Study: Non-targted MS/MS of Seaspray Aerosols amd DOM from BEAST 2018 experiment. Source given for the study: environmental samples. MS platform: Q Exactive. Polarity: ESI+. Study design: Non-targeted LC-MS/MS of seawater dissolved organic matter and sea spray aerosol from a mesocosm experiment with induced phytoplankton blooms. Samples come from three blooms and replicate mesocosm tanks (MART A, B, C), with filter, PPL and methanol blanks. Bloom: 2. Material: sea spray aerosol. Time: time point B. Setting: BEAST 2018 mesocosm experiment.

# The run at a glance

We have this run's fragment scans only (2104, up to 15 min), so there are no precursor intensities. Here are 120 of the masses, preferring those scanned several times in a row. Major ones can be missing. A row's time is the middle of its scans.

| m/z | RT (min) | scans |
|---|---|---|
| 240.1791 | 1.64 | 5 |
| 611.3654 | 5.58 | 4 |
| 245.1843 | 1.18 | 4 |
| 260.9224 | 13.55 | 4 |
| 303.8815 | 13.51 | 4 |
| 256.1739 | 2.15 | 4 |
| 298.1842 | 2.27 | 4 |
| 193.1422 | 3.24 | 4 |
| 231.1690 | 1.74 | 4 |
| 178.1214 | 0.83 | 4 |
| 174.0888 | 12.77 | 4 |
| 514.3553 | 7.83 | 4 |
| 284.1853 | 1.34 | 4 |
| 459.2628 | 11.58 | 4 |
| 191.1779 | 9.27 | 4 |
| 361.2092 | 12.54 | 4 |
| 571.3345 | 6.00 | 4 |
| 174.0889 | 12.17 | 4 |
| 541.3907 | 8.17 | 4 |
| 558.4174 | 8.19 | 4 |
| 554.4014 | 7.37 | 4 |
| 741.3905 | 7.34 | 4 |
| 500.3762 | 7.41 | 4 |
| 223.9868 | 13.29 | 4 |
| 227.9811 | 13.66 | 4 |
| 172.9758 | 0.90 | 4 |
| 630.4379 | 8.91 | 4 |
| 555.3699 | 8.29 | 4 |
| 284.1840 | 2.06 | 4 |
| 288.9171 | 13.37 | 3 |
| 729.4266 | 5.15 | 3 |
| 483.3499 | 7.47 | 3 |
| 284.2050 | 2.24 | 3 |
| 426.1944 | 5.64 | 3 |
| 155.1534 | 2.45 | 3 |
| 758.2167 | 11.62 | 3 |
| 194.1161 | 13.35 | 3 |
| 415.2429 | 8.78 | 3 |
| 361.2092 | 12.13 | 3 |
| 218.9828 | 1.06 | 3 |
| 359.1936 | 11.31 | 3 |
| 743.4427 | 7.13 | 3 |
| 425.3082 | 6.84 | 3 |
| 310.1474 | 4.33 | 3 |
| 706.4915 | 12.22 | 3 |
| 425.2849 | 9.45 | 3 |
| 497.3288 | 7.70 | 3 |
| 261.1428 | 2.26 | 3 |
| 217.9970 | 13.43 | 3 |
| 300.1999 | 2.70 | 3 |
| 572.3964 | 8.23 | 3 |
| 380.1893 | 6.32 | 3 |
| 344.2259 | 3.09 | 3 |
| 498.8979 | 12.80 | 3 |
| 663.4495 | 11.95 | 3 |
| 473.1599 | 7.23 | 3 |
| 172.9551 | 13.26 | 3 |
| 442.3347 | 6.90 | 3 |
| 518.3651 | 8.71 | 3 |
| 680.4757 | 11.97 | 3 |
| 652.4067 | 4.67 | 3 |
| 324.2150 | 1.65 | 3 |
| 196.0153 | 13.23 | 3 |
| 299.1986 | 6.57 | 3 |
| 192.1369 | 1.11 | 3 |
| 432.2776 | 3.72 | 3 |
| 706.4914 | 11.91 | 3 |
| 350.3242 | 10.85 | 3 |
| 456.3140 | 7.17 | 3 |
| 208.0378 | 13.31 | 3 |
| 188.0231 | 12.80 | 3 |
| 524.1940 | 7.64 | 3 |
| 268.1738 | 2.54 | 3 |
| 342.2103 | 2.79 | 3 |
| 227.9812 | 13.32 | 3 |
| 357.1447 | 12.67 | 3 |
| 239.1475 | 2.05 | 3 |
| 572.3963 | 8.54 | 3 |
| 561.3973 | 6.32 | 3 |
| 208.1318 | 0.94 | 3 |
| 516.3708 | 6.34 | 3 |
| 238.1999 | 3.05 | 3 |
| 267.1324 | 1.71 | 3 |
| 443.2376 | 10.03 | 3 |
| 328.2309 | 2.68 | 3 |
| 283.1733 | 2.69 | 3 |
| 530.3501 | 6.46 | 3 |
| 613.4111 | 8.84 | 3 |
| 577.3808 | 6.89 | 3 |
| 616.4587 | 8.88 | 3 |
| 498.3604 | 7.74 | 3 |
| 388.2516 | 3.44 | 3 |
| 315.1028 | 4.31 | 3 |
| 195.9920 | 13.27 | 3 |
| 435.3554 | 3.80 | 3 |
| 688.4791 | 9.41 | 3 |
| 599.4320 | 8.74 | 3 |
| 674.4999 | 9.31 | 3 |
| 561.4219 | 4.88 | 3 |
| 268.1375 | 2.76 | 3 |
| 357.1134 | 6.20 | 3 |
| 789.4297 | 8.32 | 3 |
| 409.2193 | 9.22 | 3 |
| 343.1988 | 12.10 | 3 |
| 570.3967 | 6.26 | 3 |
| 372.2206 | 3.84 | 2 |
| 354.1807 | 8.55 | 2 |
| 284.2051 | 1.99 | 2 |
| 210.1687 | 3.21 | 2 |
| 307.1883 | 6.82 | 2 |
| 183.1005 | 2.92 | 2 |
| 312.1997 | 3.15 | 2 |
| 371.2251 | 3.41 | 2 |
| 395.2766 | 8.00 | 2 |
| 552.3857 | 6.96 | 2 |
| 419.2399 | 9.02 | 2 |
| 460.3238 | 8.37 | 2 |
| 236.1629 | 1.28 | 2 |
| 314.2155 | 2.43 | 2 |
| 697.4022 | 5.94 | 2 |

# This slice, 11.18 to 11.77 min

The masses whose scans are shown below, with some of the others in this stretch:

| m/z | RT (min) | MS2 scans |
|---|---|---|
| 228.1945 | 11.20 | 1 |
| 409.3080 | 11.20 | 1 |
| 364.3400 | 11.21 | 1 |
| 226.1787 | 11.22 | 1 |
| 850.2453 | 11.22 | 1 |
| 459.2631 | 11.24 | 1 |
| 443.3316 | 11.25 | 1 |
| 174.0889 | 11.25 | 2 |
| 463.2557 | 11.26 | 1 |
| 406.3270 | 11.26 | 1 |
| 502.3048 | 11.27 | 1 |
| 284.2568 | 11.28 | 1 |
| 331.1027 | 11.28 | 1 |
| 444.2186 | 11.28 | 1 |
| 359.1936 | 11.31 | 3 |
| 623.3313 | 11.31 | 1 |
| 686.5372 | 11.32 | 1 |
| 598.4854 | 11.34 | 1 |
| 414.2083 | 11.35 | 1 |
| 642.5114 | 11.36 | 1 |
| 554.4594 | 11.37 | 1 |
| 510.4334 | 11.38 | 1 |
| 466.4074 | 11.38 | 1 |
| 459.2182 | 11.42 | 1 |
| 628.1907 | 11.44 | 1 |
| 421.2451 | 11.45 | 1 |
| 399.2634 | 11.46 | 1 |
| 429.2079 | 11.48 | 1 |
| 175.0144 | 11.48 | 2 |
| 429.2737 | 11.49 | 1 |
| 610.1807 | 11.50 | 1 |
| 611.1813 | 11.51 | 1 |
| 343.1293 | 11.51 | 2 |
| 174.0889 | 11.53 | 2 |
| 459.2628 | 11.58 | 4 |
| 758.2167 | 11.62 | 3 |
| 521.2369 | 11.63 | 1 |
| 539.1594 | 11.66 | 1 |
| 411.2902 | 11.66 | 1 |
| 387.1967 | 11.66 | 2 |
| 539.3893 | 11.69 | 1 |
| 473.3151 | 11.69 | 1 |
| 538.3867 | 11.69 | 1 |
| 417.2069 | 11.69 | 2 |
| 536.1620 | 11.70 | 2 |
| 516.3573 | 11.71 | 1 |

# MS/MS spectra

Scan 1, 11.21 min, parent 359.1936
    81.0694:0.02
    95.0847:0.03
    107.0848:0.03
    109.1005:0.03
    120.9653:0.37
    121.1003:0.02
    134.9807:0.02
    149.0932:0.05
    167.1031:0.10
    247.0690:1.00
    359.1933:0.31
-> C16H33NaO5P+; most likely C16H33O5P as [M+Na]+. No structure assigned.
Peaks: 359.1933 C16H33NaO5P+ (precursor) | 247.0690 C8H17NaO5P+ (C8H16 lost) | 167.1031 C8H16NaO2+ (C8H17O3P lost) | 149.0932 C8H14NaO+

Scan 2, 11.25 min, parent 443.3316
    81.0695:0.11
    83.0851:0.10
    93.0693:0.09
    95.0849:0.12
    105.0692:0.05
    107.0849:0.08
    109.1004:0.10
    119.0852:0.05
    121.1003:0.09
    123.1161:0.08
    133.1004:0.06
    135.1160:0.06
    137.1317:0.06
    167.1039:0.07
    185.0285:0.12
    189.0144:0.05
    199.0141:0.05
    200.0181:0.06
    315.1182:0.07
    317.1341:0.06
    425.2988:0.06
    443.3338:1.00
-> Low-mass fragments fit 137.1317 C10H17+, 135.1160 C10H15+, 133.1004 C10H13+, 123.1161 C9H15+, 121.1003 C9H13+, 119.0852 C9H11+, 109.1004 C8H13+, 107.0849 C8H11+, 105.0692 C8H9+, 95.0849 C7H11+, 93.0693 C7H9+, 83.0851 C6H11+, 81.0695 C6H9+.

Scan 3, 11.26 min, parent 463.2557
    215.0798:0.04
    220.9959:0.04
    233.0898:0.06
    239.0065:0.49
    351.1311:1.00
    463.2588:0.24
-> Tentative formulas, best first: C28H35N2O4+ 0.90. Top candidate: [M+H]+ of C28H34N2O4. Assuming C28H35N2O4+: fragment formulas: 351.1311 C20H19N2O4+, 233.0898 C12H13N2O3+.

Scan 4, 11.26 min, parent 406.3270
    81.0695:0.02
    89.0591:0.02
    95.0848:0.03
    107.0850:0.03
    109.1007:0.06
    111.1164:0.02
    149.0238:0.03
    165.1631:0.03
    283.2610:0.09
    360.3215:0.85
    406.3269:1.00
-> Precursor loses CH2O2 to 360.3215. Low-mass fragments fit 109.1007 C8H13+.

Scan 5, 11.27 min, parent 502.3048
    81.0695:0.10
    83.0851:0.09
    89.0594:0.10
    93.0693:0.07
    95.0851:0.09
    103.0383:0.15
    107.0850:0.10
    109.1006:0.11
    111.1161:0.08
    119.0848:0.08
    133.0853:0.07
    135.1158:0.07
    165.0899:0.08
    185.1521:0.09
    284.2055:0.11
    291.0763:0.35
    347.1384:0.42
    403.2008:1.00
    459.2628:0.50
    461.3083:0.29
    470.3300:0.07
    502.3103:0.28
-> Tentative formulas, best first: C29H45NO4P+ 0.87. Top candidate: [M+H]+ of C29H44NO4P. Assuming C29H45NO4P+: assigned product ions: 459.2628 C27H40O4P+, 403.2008 C23H32O4P+, 347.1384 C19H24O4P+, 291.0763 C15H16O4P+, 135.1158 C10H15+, 119.0848 C9H11+, 111.1161 C8H15+, 109.1006 C8H13+, 107.0850 C8H11+, 95.0851 C7H11+, 93.0693 C7H9+, 83.0851 C6H11+, 81.0695 C6H9+.

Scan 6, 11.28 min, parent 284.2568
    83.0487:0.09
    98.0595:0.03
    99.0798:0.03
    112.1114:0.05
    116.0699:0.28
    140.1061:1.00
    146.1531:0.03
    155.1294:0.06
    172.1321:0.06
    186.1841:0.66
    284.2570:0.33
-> C17H34NO2+; most likely C17H33NO2 as [M+H]+. No structure assigned.
Ranked candidates for C17H33NO2 [M+H]+: 2,2,6,6-tetramethyl-1-octoxypiperidin-4-one, CCCCCCCCON1C(C)(C)CC(=O)CC1(C)C (45%) | 2,2,6,6-tetramethyl-1-octan-2-yloxypiperidin-4-one, CCCCCCC(C)ON1C(C)(C)CC(=O)CC1(C)C (3%) | other (52%)
Peaks: 284.2570 C17H34NO2+ (precursor) | 186.1841 C11H24NO+ (C6H10O lost) | 172.1321 C9H18NO2+ (C8H16 lost) | 140.1061 C8H14NO+ (C9H20O lost) | 116.0699 C5H10NO2+ (C12H24 lost) | 112.1114 C7H14N+ (C10H20O2 lost) | 83.0487 C5H7O+

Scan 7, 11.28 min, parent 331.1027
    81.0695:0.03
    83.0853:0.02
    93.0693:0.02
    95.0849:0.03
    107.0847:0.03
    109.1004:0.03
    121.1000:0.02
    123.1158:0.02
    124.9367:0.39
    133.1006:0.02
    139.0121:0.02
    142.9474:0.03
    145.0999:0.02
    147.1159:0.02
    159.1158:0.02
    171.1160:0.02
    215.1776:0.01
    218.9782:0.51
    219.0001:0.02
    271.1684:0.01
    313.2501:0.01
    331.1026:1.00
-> Low-mass fragments fit 109.1004 C8H13+, 107.0847 C8H11+, 95.0849 C7H11+.

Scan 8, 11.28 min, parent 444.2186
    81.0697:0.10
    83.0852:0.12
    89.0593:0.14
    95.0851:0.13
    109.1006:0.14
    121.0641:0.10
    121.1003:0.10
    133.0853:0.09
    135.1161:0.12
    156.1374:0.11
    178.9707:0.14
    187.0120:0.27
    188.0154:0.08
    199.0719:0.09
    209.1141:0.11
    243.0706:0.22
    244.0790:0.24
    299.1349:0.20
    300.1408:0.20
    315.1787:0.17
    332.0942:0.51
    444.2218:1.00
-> Low-mass fragments fit 156.1374 C9H18NO+, 135.1161 C10H15+, 133.0853 C6H13O3+, 121.1003 C9H13+, 121.0641 C8H9O+, 109.1006 C8H13+, 95.0851 C7H11+, 89.0593 C4H9O2+, 83.0852 C6H11+, 81.0697 C6H9+. Possible markers: 133.0853 (polyethylene glycol unit), 89.0593 (polyethylene glycol unit).

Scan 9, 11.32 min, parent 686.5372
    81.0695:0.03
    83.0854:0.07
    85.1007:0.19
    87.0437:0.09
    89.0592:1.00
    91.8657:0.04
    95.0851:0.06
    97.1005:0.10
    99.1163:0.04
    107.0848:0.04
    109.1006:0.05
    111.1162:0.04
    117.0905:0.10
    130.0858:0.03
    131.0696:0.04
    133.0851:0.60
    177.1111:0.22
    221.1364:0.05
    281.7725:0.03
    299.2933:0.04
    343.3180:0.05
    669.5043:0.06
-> [M+NH4]+ of C35H72O11; a weak lead is CCCCCCCCCCCCCCCOCCOCCOCCOCCOCCOCCOCCOCCOCCOCCO or something close to it.
Peaks: 343.3180 C21H43O3+ | 299.2933 C19H39O2+ | 221.1364 C10H21O5+ | 177.1111 C8H17O4+ | 133.0851 C6H13O3+ | 131.0696 C6H11O3+ | 117.0905 C6H13O2+ | 111.1162 C8H15+ | 109.1006 C8H13+ | 99.1163 C7H15+ | 97.1005 C7H13+ | 95.0851 C7H11+ | 89.0592 C4H9O2+ | 87.0437 C4H7O2+ | 85.1007 C6H13+ | 83.0854 C6H11+

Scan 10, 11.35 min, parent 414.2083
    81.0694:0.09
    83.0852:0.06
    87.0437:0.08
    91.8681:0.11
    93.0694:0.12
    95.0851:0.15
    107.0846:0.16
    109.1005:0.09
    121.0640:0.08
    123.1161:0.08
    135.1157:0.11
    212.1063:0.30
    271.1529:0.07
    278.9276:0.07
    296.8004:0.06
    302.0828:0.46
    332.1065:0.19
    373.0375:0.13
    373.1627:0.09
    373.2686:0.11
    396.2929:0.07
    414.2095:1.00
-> Low-mass fragments fit 135.1157 C10H15+, 123.1161 C9H15+, 121.0640 C8H9O+, 109.1005 C8H13+, 107.0846 C8H11+, 95.0851 C7H11+, 93.0694 C7H9+, 87.0437 C4H7O2+, 83.0852 C6H11+, 81.0694 C6H9+.

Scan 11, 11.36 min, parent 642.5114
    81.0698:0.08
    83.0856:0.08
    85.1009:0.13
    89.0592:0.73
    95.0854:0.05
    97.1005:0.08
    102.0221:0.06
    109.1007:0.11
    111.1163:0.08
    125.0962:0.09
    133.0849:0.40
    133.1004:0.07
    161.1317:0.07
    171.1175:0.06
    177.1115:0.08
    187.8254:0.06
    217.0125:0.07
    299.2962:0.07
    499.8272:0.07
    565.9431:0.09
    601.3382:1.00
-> C33H72NO10+; most likely C33H68O10 as [M+NH4]+. No structure assigned. A better scan would help confirm this.
Ranked candidates for C33H68O10 [M+NH4]+: CCCCCCCCCCCCCCCOCCOCCOCCOCCOCCOCCOCCOCCOCCO (46%) | other (54%)
Peaks: 177.1115 C8H17O4+ | 161.1317 C12H17+ | 133.1004 C10H13+ | 133.0849 C6H13O3+ | 125.0962 C8H13O+ | 111.1163 C8H15+ | 109.1007 C8H13+ | 97.1005 C7H13+ | 95.0854 C7H11+ | 89.0592 C4H9O2+ | 85.1009 C6H13+ | 83.0856 C6H11+ | 81.0698 C6H9+

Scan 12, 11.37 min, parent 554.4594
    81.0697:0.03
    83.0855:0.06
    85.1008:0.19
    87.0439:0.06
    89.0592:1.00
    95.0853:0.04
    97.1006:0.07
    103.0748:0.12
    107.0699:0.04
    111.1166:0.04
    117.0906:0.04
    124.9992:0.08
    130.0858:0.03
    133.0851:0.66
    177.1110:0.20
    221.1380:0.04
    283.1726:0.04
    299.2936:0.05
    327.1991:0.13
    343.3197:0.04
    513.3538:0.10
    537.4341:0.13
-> C29H64NO8+; most likely C29H60O8 as [M+NH4]+. No structure assigned.
Ranked candidates for C29H60O8 [M+NH4]+: CCCCCCCCCCCCCCCOCCOCCOCCOCCOCCOCCOCCO (48%) | other (52%)
Peaks: 327.1991 C14H31O8+ | 111.1166 C8H15+ | 103.0748 C5H11O2+ | 97.1006 C7H13+ | 87.0439 C4H7O2+ | 85.1008 C6H13+ | 83.0855 C6H11+

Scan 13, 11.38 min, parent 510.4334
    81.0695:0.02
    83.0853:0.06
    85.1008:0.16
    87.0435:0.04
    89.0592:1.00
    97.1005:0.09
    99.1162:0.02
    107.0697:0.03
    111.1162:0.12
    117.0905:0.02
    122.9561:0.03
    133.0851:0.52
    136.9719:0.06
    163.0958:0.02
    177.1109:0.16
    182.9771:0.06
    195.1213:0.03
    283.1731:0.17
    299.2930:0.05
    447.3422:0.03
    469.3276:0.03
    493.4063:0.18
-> C27H60NO7+; most likely C27H56O7 as [M+NH4]+. No structure assigned.
Ranked candidates for C27H56O7 [M+NH4]+: CCCCCCCCCCCCCCCOCCOCCOCCOCCOCCOCCO (50%) | other (50%)
Peaks: 493.4063 C27H57O7+ (NH3 lost) | 283.1731 C12H27O7+ | 111.1162 C8H15+ | 97.1005 C7H13+ | 85.1008 C6H13+ | 83.0853 C6H11+

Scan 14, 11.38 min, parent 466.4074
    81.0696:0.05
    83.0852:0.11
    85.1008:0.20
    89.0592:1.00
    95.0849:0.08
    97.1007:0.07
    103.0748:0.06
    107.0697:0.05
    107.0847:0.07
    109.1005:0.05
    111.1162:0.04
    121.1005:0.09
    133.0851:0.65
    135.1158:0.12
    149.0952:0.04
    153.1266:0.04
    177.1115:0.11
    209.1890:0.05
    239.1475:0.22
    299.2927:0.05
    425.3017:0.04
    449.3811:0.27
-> [M+NH4]+ of C25H52O6; a weak lead is CCCCCCCCCCCCCCCOCCOCCOCCOCCOCCO or something close to it. Class: Organooxygen compounds.
Peaks: 449.3811 C25H53O6+ (NH3 lost) | 239.1475 C10H23O6+ | 209.1890 C14H25O+ | 149.0952 C10H13O+ | 135.1158 C10H15+ | 121.1005 C9H13+ | 111.1162 C8H15+ | 109.1005 C8H13+ | 107.0847 C8H11+ | 107.0697 C4H11O3+ | 103.0748 C5H11O2+ | 97.1007 C7H13+ | 95.0849 C7H11+ | 85.1008 C6H13+ | 83.0852 C6H11+ | 81.0696 C6H9+

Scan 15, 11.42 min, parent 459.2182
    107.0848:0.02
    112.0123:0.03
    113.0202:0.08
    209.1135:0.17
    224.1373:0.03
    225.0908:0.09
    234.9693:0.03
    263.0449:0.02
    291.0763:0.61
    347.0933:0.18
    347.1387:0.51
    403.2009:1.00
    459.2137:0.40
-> Tentative composition C21H40NaO5S2+.

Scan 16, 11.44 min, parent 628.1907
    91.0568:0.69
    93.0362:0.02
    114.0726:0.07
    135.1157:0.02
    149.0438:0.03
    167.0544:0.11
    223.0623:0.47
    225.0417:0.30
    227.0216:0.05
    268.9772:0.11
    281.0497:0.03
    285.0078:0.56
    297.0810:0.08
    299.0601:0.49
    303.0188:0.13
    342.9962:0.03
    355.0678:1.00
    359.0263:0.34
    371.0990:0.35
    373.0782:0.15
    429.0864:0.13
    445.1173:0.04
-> Likely siloxane background ion.

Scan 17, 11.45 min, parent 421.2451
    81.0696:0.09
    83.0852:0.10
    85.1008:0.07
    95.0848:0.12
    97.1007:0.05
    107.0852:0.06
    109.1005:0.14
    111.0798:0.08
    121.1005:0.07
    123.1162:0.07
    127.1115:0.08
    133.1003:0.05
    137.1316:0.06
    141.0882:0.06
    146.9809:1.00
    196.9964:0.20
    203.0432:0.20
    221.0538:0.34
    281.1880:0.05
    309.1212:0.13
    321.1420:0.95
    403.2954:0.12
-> C22H39NaO4P+; most likely C22H39O4P as [M+Na]+. No structure assigned. This ion alone may not settle the call.
Peaks: 309.1212 C14H23NaO4P+ (C8H16 lost) | 281.1880 C20H25O+ | 203.0432 C6H13NaO4P+ | 196.9964 C6H7NaO4P+ | 146.9809 C2H5NaO4P+ | 137.1316 C10H17+ | 133.1003 C10H13+ | 127.1115 C8H15O+ | 123.1162 C9H15+ | 121.1005 C9H13+ | 111.0798 C7H11O+ | 109.1005 C8H13+ | 107.0852 C8H11+ | 97.1007 C7H13+ | 95.0848 C7H11+ | 85.1008 C6H13+ | 83.0852 C6H11+ | 81.0696 C6H9+

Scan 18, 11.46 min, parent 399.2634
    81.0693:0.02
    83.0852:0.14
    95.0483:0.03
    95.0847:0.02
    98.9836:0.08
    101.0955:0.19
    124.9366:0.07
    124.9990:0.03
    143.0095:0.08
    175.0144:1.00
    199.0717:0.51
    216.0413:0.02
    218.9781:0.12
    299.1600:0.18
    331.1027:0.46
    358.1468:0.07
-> Elutes with scan 17, and the two masses fit one molecule, C22H39O4P, as [M+Na]+ there and [M+H]+ here. The ion is then C22H40O4P+.
Ranked candidates for C22H39O4P [M+H]+: bis(2-ethylhexyl) phenyl phosphate, CCCCC(CC)COP(=O)(OCC(CC)CCCC)Oc1ccccc1 (19%) | bis(6-methylheptyl) phenyl phosphate, CC(C)CCCCCOP(=O)(OCCCCCC(C)C)Oc1ccccc1 (17%) | dioctyl phenyl phosphate, CCCCCCCCOP(=O)(OCCCCCCCC)Oc1ccccc1 (10%) | hexadecyl phenyl hydrogen phosphate, CCCCCCCCCCCCCCCCOP(=O)(O)Oc1ccccc1 (4%) | phenyl bis(2,4,4-trimethylpentan-2-yl) phosphate, CC(C)(C)CC(C)(C)OP(=O)(Oc1ccccc1)OC(C)(C)CC(C)(C)C (3%) | other (47%)
Peaks: 175.0144 C6H8O4P+ | 101.0955 C6H13O+ | 98.9836 H4O4P+ | 83.0852 C6H11+

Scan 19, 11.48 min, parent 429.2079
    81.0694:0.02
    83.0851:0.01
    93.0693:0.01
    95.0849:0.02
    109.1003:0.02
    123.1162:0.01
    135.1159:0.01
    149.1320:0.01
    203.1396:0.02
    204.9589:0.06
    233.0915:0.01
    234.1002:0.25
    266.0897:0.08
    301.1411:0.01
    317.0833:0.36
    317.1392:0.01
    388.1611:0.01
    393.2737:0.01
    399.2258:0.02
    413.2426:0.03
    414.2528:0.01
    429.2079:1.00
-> C20H38NaO4S2+; most likely C20H38O4S2 as [M+Na]+. No structure assigned. This ion alone may not settle the call.
Peaks: 429.2079 C20H38NaO4S2+ (precursor) | 317.0833 C12H22NaO4S2+ (C8H16 lost) | 204.9589 C4H6NaO4S2+ | 203.1396 C12H20NaO+ | 109.1003 C8H13+ | 95.0849 C7H11+ | 81.0694 C6H9+

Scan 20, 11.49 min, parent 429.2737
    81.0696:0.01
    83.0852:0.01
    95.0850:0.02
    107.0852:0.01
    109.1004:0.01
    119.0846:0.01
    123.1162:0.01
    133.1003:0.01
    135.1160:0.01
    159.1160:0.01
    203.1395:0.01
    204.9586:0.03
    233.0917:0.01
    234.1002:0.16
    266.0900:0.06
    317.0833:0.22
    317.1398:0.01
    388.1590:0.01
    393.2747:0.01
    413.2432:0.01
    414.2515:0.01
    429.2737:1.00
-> Low-mass fragments fit 109.1004 C8H13+, 107.0852 C8H11+, 95.0850 C7H11+, 81.0696 C6H9+.

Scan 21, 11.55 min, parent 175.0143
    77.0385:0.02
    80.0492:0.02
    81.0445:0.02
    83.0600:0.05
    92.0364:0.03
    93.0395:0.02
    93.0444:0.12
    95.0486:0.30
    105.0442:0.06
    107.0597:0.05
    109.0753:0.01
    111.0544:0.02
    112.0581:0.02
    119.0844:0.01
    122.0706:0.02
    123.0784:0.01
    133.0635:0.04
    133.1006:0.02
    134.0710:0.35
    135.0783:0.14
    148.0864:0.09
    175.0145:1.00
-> Tentative composition C6H8O4P+.

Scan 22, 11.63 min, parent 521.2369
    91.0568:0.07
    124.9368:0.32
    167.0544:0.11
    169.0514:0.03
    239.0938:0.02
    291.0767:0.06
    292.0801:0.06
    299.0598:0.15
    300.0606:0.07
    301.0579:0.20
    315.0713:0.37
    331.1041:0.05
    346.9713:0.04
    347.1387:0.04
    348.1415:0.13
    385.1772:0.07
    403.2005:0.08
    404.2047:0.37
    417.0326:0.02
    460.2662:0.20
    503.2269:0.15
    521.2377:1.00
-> Precursor loses H2O to 503.2269.

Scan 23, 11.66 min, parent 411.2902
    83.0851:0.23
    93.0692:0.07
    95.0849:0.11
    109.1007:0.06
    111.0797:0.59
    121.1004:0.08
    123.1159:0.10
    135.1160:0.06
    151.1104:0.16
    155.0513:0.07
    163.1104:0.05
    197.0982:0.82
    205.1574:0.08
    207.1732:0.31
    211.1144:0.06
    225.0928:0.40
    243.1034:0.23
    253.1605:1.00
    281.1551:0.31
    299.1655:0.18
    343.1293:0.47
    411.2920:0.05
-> Low-mass fragments fit 163.1104 C11H15O+, 151.1104 C10H15O+, 135.1160 C10H15+, 123.1159 C9H15+, 121.1004 C9H13+, 111.0797 C7H11O+, 109.1007 C8H13+, 95.0849 C7H11+, 93.0692 C7H9+, 83.0851 C6H11+. Tentative formulas, best first: C24H43O3S+ 0.37.

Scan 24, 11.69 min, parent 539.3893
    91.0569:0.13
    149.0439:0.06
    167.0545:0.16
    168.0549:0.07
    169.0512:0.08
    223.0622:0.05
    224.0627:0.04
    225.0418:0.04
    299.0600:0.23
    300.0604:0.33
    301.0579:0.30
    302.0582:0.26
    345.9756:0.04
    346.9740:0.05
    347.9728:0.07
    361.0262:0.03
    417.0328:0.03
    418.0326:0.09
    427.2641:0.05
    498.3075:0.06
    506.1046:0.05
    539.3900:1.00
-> Low-mass fragments fit 149.0439 C5H9O5+.

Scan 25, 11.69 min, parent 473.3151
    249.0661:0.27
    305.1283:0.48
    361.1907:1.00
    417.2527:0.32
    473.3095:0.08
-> C29H46O3P+; most likely C29H45O3P as [M+H]+. No structure assigned.
Ranked candidates for C29H45O3P [M+H]+: CC(C)(C)c1ccc(OP(C)(=O)Oc2ccc(C(C)(C)C)cc2C(C)(C)C)c(C(C)(C)C)c1 (25%) | bis(2,4-ditert-butylphenyl) methyl phosphite, COP(Oc1ccc(C(C)(C)C)cc1C(C)(C)C)Oc1ccc(C(C)(C)C)cc1C(C)(C)C (14%) | Cc1cc(C(C)(C)C)c(OP(O)Oc2ccc(C(C)(C)C)cc2C(C)(C)C)c(C(C)(C)C)c1 (11%) | other (50%)
Peaks: 473.3095 C29H46O3P+ (precursor) | 417.2527 C25H38O3P+ (C4H8 lost) | 361.1907 C21H30O3P+ (C8H16 lost) | 305.1283 C17H22O3P+ (C12H24 lost) | 249.0661 C13H14O3P+

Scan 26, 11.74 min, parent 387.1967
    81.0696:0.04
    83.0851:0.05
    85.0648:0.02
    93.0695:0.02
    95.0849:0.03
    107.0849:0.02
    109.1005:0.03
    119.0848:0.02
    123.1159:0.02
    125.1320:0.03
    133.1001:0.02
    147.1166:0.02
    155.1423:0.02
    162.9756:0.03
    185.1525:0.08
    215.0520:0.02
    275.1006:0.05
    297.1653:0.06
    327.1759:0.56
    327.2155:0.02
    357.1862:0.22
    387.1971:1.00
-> Tentative composition C17H32NaO8+.
Peaks: 387.1971 C17H32NaO8+ (precursor) | 357.1862 C16H30NaO7+ (CH2O lost) | 327.1759 C15H28NaO6+ (C2H4O2 lost) | 297.1653 C14H26NaO5+ (C3H6O3 lost) | 215.0520 C7H12NaO6+ (C10H20O2 lost) | 185.1525 C11H21O2+ | 125.1320 C9H17+ | 123.1159 C9H15+ | 109.1005 C8H13+ | 107.0849 C8H11+ | 95.0849 C7H11+ | 83.0851 C6H11+ | 81.0696 C6H9+

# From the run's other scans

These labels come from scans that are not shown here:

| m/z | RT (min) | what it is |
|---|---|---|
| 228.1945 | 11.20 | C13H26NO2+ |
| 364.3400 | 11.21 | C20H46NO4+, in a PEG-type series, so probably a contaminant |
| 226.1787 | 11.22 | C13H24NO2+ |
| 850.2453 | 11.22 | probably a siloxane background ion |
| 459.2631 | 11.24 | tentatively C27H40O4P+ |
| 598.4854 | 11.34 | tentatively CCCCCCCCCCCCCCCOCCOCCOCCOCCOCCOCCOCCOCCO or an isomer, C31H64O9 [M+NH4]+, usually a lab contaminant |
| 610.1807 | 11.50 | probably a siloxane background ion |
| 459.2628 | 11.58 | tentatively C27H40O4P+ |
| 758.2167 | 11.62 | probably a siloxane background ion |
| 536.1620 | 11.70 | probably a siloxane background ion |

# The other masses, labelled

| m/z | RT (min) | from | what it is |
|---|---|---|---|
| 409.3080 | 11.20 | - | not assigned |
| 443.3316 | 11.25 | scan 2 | not assigned |
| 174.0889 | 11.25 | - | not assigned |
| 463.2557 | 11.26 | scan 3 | not assigned |
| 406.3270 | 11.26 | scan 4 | not assigned |
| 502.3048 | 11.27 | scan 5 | not assigned |
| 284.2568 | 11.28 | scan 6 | probably C17H33NO2 [M+H]+ |
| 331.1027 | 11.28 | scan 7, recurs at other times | not assigned (perhaps background, or a peak's tail) |
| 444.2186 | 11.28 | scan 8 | not assigned |
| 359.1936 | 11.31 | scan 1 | probably C16H33O5P [M+Na]+ |
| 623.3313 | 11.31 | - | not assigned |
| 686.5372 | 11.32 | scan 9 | tentatively CCCCCCCCCCCCCCCOCCOCCOCCOCCOCCOCCOCCOCCOCCOCCO or an isomer, C35H72O11 [M+NH4]+, usually a lab contaminant |
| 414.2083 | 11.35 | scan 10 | not assigned |
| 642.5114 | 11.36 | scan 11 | probably C33H68O10 [M+NH4]+, in a PEG-type series, so probably a contaminant |
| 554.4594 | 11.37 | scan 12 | probably C29H60O8 [M+NH4]+, in a PEG-type series, so probably a contaminant |
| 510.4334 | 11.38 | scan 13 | probably C27H56O7 [M+NH4]+, in a PEG-type series, so probably a contaminant |
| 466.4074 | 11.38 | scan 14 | tentatively CCCCCCCCCCCCCCCOCCOCCOCCOCCOCCO or an isomer, C25H52O6 [M+NH4]+, usually a lab contaminant |
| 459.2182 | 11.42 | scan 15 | tentatively C21H40NaO5S2+ |
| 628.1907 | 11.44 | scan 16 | probably a siloxane background ion |
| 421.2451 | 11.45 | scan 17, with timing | probably [M+Na]+ of the molecule that gives 399.2634 (C22H39O4P) |
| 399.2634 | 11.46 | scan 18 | probably C22H39O4P [M+H]+ |
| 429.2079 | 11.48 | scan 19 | probably C20H38O4S2 [M+Na]+ |
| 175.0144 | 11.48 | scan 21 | tentatively C6H8O4P+ |
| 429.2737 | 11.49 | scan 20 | not assigned |
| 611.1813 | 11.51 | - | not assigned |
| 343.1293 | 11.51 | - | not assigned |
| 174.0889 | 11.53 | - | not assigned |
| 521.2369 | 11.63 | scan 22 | not assigned |
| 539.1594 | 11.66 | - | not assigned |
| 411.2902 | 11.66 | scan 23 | not assigned |
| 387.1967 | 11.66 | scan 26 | tentatively C17H32NaO8+ |
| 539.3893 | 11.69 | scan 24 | not assigned |
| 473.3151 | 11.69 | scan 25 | probably C29H45O3P [M+H]+ |
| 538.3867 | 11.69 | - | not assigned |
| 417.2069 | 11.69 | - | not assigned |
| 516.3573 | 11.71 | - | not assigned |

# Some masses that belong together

- At 11.46 min, 2 masses probably come from one molecule, C22H39O4P: 399.2634 [M+H]+ and 421.2451 [M+Na]+.